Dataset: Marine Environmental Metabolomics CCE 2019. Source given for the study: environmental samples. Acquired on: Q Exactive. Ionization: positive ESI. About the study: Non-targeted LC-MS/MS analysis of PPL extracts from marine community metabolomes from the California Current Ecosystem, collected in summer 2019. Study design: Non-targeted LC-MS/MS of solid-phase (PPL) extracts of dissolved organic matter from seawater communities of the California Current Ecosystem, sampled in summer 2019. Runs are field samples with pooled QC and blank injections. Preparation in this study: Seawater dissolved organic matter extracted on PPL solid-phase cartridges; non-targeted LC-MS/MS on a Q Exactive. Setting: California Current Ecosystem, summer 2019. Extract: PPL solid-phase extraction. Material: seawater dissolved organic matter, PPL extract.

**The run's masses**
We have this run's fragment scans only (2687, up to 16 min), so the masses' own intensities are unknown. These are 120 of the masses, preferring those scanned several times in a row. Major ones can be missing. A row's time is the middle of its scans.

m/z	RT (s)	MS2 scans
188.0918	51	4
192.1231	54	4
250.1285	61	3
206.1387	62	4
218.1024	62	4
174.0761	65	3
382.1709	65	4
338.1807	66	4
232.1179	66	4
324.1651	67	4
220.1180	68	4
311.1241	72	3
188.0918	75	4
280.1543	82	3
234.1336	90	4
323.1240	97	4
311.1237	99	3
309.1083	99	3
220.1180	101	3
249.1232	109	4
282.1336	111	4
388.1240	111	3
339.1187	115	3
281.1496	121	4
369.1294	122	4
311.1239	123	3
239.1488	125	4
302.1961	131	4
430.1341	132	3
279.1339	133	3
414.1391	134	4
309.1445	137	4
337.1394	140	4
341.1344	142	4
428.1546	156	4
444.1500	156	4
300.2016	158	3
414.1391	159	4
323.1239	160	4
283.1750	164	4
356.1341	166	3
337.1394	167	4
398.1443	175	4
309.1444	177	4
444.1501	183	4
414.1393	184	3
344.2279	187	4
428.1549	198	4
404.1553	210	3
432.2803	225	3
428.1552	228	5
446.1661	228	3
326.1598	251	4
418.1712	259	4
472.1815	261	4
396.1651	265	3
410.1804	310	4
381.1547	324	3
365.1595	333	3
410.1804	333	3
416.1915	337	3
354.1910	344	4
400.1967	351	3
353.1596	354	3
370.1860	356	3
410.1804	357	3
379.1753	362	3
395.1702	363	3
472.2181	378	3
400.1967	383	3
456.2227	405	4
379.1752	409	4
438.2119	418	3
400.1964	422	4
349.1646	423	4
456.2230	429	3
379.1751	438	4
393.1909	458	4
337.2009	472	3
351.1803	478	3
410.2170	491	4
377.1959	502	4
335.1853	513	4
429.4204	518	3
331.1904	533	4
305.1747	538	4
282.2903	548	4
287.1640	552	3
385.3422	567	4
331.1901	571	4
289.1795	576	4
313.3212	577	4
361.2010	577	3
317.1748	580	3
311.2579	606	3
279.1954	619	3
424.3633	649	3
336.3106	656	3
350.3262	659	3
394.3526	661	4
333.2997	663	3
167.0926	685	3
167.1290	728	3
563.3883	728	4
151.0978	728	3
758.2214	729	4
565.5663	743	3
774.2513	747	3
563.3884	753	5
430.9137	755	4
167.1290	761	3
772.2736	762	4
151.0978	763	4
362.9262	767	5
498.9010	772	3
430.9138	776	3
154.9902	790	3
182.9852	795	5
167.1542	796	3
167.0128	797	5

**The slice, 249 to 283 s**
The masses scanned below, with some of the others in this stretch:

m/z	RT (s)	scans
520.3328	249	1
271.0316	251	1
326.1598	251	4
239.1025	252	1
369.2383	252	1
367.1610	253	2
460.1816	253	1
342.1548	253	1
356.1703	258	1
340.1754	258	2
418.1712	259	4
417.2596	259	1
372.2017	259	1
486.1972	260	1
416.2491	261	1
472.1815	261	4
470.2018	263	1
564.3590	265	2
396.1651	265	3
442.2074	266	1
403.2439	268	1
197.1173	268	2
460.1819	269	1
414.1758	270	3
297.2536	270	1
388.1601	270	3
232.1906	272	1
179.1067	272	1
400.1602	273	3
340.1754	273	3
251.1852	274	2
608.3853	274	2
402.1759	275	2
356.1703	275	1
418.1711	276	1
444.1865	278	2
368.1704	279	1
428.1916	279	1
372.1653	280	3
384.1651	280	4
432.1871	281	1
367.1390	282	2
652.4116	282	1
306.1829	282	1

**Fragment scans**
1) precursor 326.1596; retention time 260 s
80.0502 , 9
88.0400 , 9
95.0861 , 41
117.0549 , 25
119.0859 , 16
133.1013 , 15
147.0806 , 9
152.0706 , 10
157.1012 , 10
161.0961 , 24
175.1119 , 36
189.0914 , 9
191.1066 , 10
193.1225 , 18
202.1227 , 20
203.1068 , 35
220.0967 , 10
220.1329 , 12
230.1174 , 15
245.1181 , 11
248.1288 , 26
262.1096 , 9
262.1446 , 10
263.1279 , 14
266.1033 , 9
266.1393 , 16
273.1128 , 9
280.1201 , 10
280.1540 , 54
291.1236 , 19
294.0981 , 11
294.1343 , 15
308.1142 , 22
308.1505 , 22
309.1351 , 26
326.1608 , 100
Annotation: Likely formula C16H23NO6 ([M+H]+, ion C16H24NO6+).
Peak formulas, by exact mass:
326.1608 = C16H24NO6+ precursor
309.1351 = C16H21O6+ (loss of NH3)
308.1505 = C16H22NO5+ (loss of H2O)
294.1343 = C15H20NO5+ (loss of CH4O)
291.1236 = C16H19O5+ (loss of H2O + NH3)
273.1128 = C16H17O4+ (loss of 2 H2O + NH3)
266.1393 = C14H20NO4+ (loss of C2H4O2)
266.1033 = C13H16NO5+ (loss of C3H8O)
263.1279 = C15H19O4+ (loss of CH5NO2)
262.1446 = C15H20NO3+ (loss of CH2O2 + H2O)
248.1288 = C14H18NO3+ (loss of C2H6O3)
245.1181 = C15H17O3+
230.1174 = C14H16NO2+
220.0967 = C12H14NO3+
203.1068 = C13H15O2+
202.1227 = C13H16NO+
193.1225 = C12H17O2+
191.1066 = C12H15O2+
189.0914 = C12H13O2+
175.1119 = C12H15O+
161.0961 = C11H13O+
157.1012 = C12H13+
152.0706 = C8H10NO2+
147.0806 = C10H11O+
133.1013 = C10H13+
119.0859 = C9H11+
117.0549 = C5H9O3+
95.0861 = C7H11+
88.0400 = C3H6NO2+
80.0502 = C5H6N+

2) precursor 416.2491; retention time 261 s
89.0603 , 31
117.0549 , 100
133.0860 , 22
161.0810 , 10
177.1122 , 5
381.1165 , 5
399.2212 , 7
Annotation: Tentatively COC(=O)COCCOCCOCCOCCOCCOCCOCCO or a related isomer (C17H34O10, [M+NH4]+).
Peak formulas, by exact mass:
177.1122 = C8H17O4+
161.0810 = C7H13O4+
133.0860 = C6H13O3+
117.0549 = C5H9O3+
89.0603 = C4H9O2+
Structure candidates for C17H34O10 [M+NH4]+, most likely first:
COC(=O)COCCOCCOCCOCCOCCOCCOCCO, p=0.38
other, p=0.62

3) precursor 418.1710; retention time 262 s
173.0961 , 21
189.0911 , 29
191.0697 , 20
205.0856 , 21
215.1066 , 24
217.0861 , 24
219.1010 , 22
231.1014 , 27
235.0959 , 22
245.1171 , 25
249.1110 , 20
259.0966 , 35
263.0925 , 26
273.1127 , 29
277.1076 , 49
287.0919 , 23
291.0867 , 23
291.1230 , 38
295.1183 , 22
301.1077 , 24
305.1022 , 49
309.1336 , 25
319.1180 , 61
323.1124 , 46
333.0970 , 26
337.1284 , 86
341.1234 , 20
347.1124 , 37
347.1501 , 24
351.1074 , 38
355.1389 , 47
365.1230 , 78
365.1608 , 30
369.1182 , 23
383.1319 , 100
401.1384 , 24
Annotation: Likely formula C18H24O10 ([M+NH4]+, ion C18H28NO10+).
Peak formulas, by exact mass:
369.1182 = C17H21O9+
365.1230 = C18H21O8+ (loss of 2 H2O + NH3)
355.1389 = C17H23O8+ (loss of CH5NO2)
351.1074 = C17H19O8+
341.1234 = C16H21O8+ (loss of C2H7NO2)
337.1284 = C17H21O7+
333.0970 = C17H17O7+
319.1180 = C17H19O6+
309.1336 = C16H21O6+
305.1022 = C16H17O6+
301.1077 = C17H17O5+
295.1183 = C15H19O6+
291.1230 = C16H19O5+
291.0867 = C15H15O6+
287.0919 = C16H15O5+
277.1076 = C15H17O5+
273.1127 = C16H17O4+
259.0966 = C15H15O4+
245.1171 = C15H17O3+
217.0861 = C13H13O3+
215.1066 = C14H15O2+
205.0856 = C12H13O3+
189.0911 = C12H13O2+
173.0961 = C12H13O+

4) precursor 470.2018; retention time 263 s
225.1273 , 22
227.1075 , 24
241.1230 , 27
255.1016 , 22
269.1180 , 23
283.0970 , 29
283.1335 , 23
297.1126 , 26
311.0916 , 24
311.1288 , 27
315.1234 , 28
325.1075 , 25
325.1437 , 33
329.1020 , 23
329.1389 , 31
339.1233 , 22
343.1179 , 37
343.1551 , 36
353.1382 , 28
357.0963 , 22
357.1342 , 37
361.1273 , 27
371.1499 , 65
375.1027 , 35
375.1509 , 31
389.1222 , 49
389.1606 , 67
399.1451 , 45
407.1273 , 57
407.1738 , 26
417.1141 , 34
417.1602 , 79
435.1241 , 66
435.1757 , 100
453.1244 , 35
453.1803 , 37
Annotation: Likely formula C22H28O10 ([M+NH4]+, ion C22H32NO10+).

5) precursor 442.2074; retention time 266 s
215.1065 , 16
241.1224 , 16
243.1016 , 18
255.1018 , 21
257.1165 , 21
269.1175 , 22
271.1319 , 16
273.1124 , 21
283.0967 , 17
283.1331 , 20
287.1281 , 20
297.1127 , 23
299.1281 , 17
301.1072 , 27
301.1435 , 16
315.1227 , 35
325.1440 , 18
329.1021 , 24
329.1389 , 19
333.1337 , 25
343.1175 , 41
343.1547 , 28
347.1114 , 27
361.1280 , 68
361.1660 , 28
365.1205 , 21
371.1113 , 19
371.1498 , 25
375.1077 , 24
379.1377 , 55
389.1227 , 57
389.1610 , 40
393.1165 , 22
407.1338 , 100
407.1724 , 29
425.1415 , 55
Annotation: Likely formula C21H28O9 ([M+NH4]+, ion C21H32NO9+).

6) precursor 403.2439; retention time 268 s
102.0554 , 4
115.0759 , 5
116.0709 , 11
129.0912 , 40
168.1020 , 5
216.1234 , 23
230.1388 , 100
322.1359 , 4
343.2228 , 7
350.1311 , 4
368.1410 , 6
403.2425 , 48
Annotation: Formula candidates: C19H35N2O7+, score 0.62. If C19H35N2O7+: assigned ions: 343.2228 C17H31N2O5+, 230.1388 C11H20NO4+, 216.1234 C10H18NO4+, 168.1020 C9H14NO2+, 129.0912 C7H13O2+, 116.0709 C5H10NO2+, 115.0759 C6H11O2+, 102.0554 C4H8NO2+. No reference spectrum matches.

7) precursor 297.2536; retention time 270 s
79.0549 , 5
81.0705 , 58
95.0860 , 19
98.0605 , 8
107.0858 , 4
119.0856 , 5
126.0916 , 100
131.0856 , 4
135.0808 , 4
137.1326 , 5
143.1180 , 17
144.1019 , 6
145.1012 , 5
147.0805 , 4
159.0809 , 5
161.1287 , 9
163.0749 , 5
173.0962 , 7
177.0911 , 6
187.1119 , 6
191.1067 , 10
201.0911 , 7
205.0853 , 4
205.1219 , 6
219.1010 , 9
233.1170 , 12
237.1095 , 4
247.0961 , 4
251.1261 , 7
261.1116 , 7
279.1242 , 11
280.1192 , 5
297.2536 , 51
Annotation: Best ion formula, uncertain: C17H33N2O2+.
Peak formulas, by exact mass:
297.2536 = C17H33N2O2+ precursor
163.0749 = C10H11O2+
161.1287 = C7H17N2O2+
159.0809 = C11H11O+
147.0805 = C10H11O+
145.1012 = C11H13+
144.1019 = C7H14NO2+
143.1180 = C7H15N2O+
137.1326 = C10H17+
135.0808 = C9H11O+
131.0856 = C10H11+
126.0916 = C7H12NO+
119.0856 = C9H11+
107.0858 = C8H11+
98.0605 = C5H8NO+
95.0860 = C7H11+
81.0705 = C6H9+
79.0549 = C6H7+

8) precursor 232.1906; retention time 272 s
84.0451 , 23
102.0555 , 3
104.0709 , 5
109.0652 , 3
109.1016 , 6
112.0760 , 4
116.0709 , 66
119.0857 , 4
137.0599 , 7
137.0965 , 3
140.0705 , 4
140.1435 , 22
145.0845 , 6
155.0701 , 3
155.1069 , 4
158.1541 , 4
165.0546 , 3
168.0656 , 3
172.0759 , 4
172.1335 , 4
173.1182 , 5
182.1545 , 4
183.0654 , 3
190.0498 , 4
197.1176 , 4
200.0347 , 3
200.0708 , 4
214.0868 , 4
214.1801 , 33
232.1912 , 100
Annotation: Likely formula C12H25NO3 ([M+H]+, ion C12H26NO3+).
Peak formulas, by exact mass:
232.1912 = C12H26NO3+ precursor
214.1801 = C12H24NO2+ (loss of H2O)
182.1545 = C11H20NO+
173.1182 = C9H17O3+ (loss of C3H9N)
172.1335 = C9H18NO2+ (loss of C3H8O)
158.1541 = C9H20NO+ (loss of C3H6O2)
155.1069 = C9H15O2+
140.1435 = C9H18N+ (loss of C3H8O3)
137.0965 = C9H13O+
119.0857 = C9H11+
116.0709 = C5H10NO2+
112.0760 = C6H10NO+
109.1016 = C8H13+
109.0652 = C7H9O+
104.0709 = C4H10NO2+
102.0555 = C4H8NO2+
84.0451 = C4H6NO+

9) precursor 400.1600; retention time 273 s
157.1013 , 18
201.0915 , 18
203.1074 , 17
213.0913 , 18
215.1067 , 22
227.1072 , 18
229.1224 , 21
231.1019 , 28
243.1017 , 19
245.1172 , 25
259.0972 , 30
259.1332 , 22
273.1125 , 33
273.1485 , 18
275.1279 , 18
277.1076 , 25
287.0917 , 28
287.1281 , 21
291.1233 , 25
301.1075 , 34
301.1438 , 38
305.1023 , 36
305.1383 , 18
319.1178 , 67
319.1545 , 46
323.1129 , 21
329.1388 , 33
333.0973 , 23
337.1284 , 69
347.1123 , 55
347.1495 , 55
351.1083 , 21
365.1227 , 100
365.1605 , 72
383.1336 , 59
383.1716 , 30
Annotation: Likely formula C18H22O9 ([M+NH4]+, ion C18H26NO9+).
Peak formulas, by exact mass:
383.1336 = C18H23O9+ (loss of NH3)
351.1083 = C17H19O8+
337.1284 = C17H21O7+ (loss of CH5NO2)
333.0973 = C17H17O7+
323.1129 = C16H19O7+ (loss of C2H7NO2)
319.1178 = C17H19O6+
305.1383 = C17H21O5+ (loss of CH5NO4)
305.1023 = C16H17O6+
301.1075 = C17H17O5+
291.1233 = C16H19O5+
287.1281 = C17H19O4+
287.0917 = C16H15O5+
277.1076 = C15H17O5+
275.1279 = C16H19O4+
273.1485 = C17H21O3+
273.1125 = C16H17O4+
259.1332 = C16H19O3+
259.0972 = C15H15O4+
245.1172 = C15H17O3+
243.1017 = C15H15O3+
231.1019 = C14H15O3+
229.1224 = C15H17O2+
227.1072 = C15H15O2+
215.1067 = C14H15O2+
213.0913 = C14H13O2+
203.1074 = C13H15O2+
201.0915 = C13H13O2+
157.1013 = C12H13+

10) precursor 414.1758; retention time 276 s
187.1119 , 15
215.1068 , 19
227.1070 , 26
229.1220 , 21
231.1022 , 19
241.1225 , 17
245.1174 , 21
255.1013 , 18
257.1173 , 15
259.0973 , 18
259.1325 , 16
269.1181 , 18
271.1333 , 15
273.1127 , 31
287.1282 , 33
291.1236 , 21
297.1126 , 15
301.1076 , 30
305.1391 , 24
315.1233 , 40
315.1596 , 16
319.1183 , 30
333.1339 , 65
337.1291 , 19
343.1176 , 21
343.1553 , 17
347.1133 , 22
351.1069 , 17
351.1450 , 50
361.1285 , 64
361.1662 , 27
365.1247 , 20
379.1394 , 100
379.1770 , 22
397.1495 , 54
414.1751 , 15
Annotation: Likely formula C19H24O9 ([M+NH4]+, ion C19H28NO9+).
Peak formulas, by exact mass:
414.1751 = C19H28NO9+ precursor
397.1495 = C19H25O9+ (loss of NH3)
379.1394 = C19H23O8+ (loss of H2O + NH3)
365.1247 = C18H21O8+
361.1285 = C19H21O7+ (loss of 2 H2O + NH3)
351.1450 = C18H23O7+ (loss of CH5NO2)
347.1133 = C18H19O7+
343.1176 = C19H19O6+
337.1291 = C17H21O7+ (loss of C2H7NO2)
333.1339 = C18H21O6+
319.1183 = C17H19O6+
315.1233 = C18H19O5+
305.1391 = C17H21O5+
301.1076 = C17H17O5+
297.1126 = C18H17O4+
291.1236 = C16H19O5+
287.1282 = C17H19O4+
273.1127 = C16H17O4+
271.1333 = C17H19O3+
269.1181 = C17H17O3+
257.1173 = C16H17O3+
245.1174 = C15H17O3+
241.1225 = C16H17O2+
231.1022 = C14H15O3+
227.1070 = C15H15O2+
215.1068 = C14H15O2+
187.1119 = C13H15O+

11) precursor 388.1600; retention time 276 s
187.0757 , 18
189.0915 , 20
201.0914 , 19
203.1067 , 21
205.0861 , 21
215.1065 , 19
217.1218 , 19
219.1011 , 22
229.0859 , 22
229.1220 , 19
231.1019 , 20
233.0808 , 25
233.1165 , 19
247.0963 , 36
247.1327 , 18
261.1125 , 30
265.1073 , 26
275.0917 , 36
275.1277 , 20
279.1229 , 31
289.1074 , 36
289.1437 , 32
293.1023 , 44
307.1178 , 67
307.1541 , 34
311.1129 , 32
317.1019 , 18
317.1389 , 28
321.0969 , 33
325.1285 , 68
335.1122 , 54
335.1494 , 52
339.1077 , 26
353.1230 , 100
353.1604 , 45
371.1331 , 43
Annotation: Likely formula C17H22O9 ([M+NH4]+, ion C17H26NO9+).
Peak formulas, by exact mass:
339.1077 = C16H19O8+
325.1285 = C16H21O7+ (loss of CH5NO2)
321.0969 = C16H17O7+
317.1019 = C17H17O6+
311.1129 = C15H19O7+ (loss of C2H7NO2)
307.1178 = C16H19O6+
293.1023 = C15H17O6+
289.1074 = C16H17O5+
279.1229 = C15H19O5+
275.0917 = C15H15O5+
265.1073 = C14H17O5+
261.1125 = C15H17O4+
247.0963 = C14H15O4+
231.1019 = C14H15O3+
229.0859 = C14H13O3+
215.1065 = C14H15O2+
205.0861 = C12H13O3+
203.1067 = C13H15O2+
201.0914 = C13H13O2+
189.0915 = C12H13O2+
187.0757 = C12H11O2+

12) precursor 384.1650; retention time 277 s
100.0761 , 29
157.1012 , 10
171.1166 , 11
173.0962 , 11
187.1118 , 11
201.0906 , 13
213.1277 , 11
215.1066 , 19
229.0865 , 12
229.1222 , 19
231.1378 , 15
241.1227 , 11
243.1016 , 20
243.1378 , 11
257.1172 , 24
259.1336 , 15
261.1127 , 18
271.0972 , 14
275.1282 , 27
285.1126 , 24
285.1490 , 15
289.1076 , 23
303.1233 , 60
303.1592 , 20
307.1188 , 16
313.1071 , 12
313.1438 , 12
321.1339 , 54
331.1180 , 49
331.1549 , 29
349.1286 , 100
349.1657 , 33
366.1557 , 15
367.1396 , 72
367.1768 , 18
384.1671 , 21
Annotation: Ion formula C18H26NO8+; adduct and structure open.
Peak formulas, by exact mass:
384.1671 = C18H26NO8+ precursor
367.1396 = C18H23O8+ (loss of NH3)
366.1557 = C18H24NO7+ (loss of H2O)
349.1286 = C18H21O7+ (loss of H2O + NH3)
331.1180 = C18H19O6+ (loss of 2 H2O + NH3)
321.1339 = C17H21O6+ (loss of CH5NO2)
313.1071 = C18H17O5+
307.1188 = C16H19O6+ (loss of C2H7NO2)
303.1233 = C17H19O5+
289.1076 = C16H17O5+
285.1126 = C17H17O4+
275.1282 = C16H19O4+
271.0972 = C16H15O4+
261.1127 = C15H17O4+
259.1336 = C16H19O3+
257.1172 = C16H17O3+
243.1378 = C16H19O2+
243.1016 = C15H15O3+
241.1227 = C16H17O2+
231.1378 = C15H19O2+
229.1222 = C15H17O2+
215.1066 = C14H15O2+
213.1277 = C15H17O+
187.1118 = C13H15O+
173.0962 = C12H13O+
171.1166 = C13H15+
157.1012 = C12H13+

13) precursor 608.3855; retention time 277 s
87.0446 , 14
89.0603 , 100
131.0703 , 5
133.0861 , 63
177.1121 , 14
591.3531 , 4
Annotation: Level 3: C26H54O14 | [M+NH4]+ | HO-PEG13-OH or isomer | O(CCOCCOCCO)CCOCCOCCOCCOCCOCCOCCOCCOCCOCCO.
Peak formulas, by exact mass:
177.1121 = C8H17O4+
133.0861 = C6H13O3+
89.0603 = C4H9O2+
87.0446 = C4H7O2+

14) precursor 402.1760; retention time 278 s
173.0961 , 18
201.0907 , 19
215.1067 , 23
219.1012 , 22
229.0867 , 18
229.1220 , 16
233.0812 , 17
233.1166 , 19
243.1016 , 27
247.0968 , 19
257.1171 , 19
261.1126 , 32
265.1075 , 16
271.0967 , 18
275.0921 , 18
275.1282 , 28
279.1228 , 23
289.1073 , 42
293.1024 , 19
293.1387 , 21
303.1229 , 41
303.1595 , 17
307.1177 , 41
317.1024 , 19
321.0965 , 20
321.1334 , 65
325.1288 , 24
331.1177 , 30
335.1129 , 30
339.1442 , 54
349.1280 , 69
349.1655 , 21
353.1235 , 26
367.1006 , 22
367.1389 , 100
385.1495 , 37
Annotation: Likely formula C18H24O9 ([M+NH4]+, ion C18H28NO9+).
Peak formulas, by exact mass:
385.1495 = C18H25O9+ (loss of NH3)
367.1389 = C18H23O8+ (loss of H2O + NH3)
353.1235 = C17H21O8+
339.1442 = C17H23O7+ (loss of CH5NO2)
335.1129 = C17H19O7+
331.1177 = C18H19O6+
325.1288 = C16H21O7+ (loss of C2H7NO2)
321.1334 = C17H21O6+
317.1024 = C17H17O6+
307.1177 = C16H19O6+
303.1229 = C17H19O5+
293.1387 = C16H21O5+
293.1024 = C15H17O6+
289.1073 = C16H17O5+
279.1228 = C15H19O5+
275.1282 = C16H19O4+
275.0921 = C15H15O5+
271.0967 = C16H15O4+
265.1075 = C14H17O5+
261.1126 = C15H17O4+
243.1016 = C15H15O3+
215.1067 = C14H15O2+
201.0907 = C13H13O2+
173.0961 = C12H13O+

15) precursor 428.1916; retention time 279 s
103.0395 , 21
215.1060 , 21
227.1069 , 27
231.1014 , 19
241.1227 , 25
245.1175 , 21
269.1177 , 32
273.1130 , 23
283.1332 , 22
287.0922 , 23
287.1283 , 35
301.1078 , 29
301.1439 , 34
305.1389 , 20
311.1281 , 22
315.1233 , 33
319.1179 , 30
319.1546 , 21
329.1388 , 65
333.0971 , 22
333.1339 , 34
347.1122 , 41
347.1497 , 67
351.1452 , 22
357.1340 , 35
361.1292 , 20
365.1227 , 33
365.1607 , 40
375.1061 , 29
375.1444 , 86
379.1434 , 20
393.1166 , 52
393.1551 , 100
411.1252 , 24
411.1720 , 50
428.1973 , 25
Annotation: Likely formula C20H26O9 ([M+NH4]+, ion C20H30NO9+).
Peak formulas, by exact mass:
428.1973 = C20H30NO9+ precursor
393.1551 = C20H25O8+ (loss of H2O + NH3)
375.1444 = C20H23O7+ (loss of 2 H2O + NH3)
365.1607 = C19H25O7+ (loss of CH5NO2)
361.1292 = C19H21O7+
357.1340 = C20H21O6+
351.1452 = C18H23O7+ (loss of C2H7NO2)
347.1497 = C19H23O6+
333.1339 = C18H21O6+
333.0971 = C17H17O7+
329.1388 = C19H21O5+
319.1546 = C18H23O5+
319.1179 = C17H19O6+
315.1233 = C18H19O5+
311.1281 = C19H19O4+
305.1389 = C17H21O5+
301.1439 = C18H21O4+
301.1078 = C17H17O5+
287.1283 = C17H19O4+
283.1332 = C18H19O3+
269.1177 = C17H17O3+
245.1175 = C15H17O3+
231.1014 = C14H15O3+
227.1069 = C15H15O2+
103.0395 = C4H7O3+

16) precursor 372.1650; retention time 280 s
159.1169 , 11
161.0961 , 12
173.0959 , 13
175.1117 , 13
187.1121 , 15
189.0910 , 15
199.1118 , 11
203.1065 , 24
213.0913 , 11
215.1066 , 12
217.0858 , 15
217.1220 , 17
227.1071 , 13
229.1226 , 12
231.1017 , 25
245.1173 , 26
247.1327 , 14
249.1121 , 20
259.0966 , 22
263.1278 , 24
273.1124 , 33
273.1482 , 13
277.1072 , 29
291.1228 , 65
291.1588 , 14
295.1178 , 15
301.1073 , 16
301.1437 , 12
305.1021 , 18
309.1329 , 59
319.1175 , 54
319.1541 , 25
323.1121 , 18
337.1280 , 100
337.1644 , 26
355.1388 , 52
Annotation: Likely formula C17H22O8 ([M+NH4]+, ion C17H26NO8+).
Peak formulas, by exact mass:
355.1388 = C17H23O8+ (loss of NH3)
305.1021 = C16H17O6+
301.1073 = C17H17O5+
295.1178 = C15H19O6+ (loss of C2H7NO2)
291.1228 = C16H19O5+
277.1072 = C15H17O5+
273.1124 = C16H17O4+
263.1278 = C15H19O4+
259.0966 = C15H15O4+
249.1121 = C14H17O4+
245.1173 = C15H17O3+
231.1017 = C14H15O3+
229.1226 = C15H17O2+
227.1071 = C15H15O2+
215.1066 = C14H15O2+
213.0913 = C14H13O2+
203.1065 = C13H15O2+
199.1118 = C14H15O+
189.0910 = C12H13O2+
187.1121 = C13H15O+
175.1117 = C12H15O+
173.0959 = C12H13O+
161.0961 = C11H13O+
159.1169 = C12H15+

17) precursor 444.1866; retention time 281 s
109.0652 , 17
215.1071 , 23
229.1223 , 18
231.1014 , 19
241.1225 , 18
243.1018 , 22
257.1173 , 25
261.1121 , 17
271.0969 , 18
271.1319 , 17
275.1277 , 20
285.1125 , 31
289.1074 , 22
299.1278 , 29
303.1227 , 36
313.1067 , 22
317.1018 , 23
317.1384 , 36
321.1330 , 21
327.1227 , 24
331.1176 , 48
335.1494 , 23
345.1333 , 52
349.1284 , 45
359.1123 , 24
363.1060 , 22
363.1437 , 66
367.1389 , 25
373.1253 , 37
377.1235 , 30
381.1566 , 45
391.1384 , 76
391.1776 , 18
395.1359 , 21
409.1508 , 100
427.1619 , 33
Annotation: Likely formula C20H26O10 ([M+NH4]+, ion C20H30NO10+).
Peak formulas, by exact mass:
427.1619 = C20H27O10+ (loss of NH3)
409.1508 = C20H25O9+ (loss of H2O + NH3)
395.1359 = C19H23O9+
381.1566 = C19H25O8+ (loss of CH5NO2)
377.1235 = C19H21O8+
367.1389 = C18H23O8+ (loss of C2H7NO2)
349.1284 = C18H21O7+
345.1333 = C19H21O6+
335.1494 = C18H23O6+
331.1176 = C18H19O6+
327.1227 = C19H19O5+
317.1384 = C18H21O5+
303.1227 = C17H19O5+
299.1278 = C18H19O4+
285.1125 = C17H17O4+
261.1121 = C15H17O4+
243.1018 = C15H15O3+
241.1225 = C16H17O2+
231.1014 = C14H15O3+
229.1223 = C15H17O2+
215.1071 = C14H15O2+
109.0652 = C7H9O+

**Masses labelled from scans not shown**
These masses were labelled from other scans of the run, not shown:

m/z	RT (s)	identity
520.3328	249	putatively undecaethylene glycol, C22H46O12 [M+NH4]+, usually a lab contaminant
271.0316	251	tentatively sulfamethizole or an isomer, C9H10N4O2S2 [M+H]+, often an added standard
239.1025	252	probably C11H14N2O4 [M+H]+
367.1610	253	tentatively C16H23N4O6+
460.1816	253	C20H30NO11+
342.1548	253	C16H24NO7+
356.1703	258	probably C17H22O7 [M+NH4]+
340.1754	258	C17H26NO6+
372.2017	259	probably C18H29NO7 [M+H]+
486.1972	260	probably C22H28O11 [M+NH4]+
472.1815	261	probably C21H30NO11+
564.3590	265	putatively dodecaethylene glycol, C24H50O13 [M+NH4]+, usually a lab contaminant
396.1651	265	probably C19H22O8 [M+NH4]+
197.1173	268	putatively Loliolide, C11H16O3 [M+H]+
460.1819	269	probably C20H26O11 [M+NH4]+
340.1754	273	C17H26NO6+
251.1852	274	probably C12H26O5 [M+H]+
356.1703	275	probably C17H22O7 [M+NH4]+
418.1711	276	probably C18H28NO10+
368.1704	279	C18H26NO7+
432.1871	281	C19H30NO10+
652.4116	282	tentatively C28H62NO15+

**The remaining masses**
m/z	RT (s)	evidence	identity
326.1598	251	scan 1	probably C16H23NO6 [M+H]+
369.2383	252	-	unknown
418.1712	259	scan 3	probably C18H24O10 [M+NH4]+
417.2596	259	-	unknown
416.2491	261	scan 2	tentatively COC(=O)COCCOCCOCCOCCOCCOCCOCCO or an isomer, C17H34O10 [M+NH4]+, usually a lab contaminant
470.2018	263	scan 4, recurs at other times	probably C22H28O10 [M+NH4]+ (perhaps background, or a peak's tail)
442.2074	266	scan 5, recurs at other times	probably C21H28O9 [M+NH4]+ (perhaps background, or a peak's tail)
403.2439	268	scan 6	unknown
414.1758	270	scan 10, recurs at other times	probably C19H24O9 [M+NH4]+ (perhaps background, or a peak's tail)
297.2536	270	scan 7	tentatively C17H33N2O2+
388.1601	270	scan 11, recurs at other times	probably C17H22O9 [M+NH4]+ (perhaps background, or a peak's tail)
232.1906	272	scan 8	probably C12H25NO3 [M+H]+
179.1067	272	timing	probably [M+H-H2O]+ of the molecule that gives 197.1173 (putatively Loliolide)
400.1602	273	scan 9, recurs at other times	probably C18H22O9 [M+NH4]+ (perhaps background, or a peak's tail)
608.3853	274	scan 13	tentatively HO-PEG13-OH or an isomer, C26H54O14 [M+NH4]+, usually a lab contaminant
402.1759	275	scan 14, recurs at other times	probably C18H24O9 [M+NH4]+ (perhaps background, or a peak's tail)
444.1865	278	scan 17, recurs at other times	probably C20H26O10 [M+NH4]+ (perhaps background, or a peak's tail)
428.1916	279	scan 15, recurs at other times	probably C20H26O9 [M+NH4]+ (perhaps background, or a peak's tail)
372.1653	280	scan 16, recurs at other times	probably C17H22O8 [M+NH4]+ (perhaps background, or a peak's tail)
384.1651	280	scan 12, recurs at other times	C18H26NO8+ (perhaps background, or a peak's tail)
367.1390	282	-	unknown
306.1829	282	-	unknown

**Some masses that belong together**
- At 268 s, 2 masses probably come from one molecule, putatively Loliolide (C11H16O3): 197.1173 [M+H]+ and 179.1067 [M+H-H2O]+.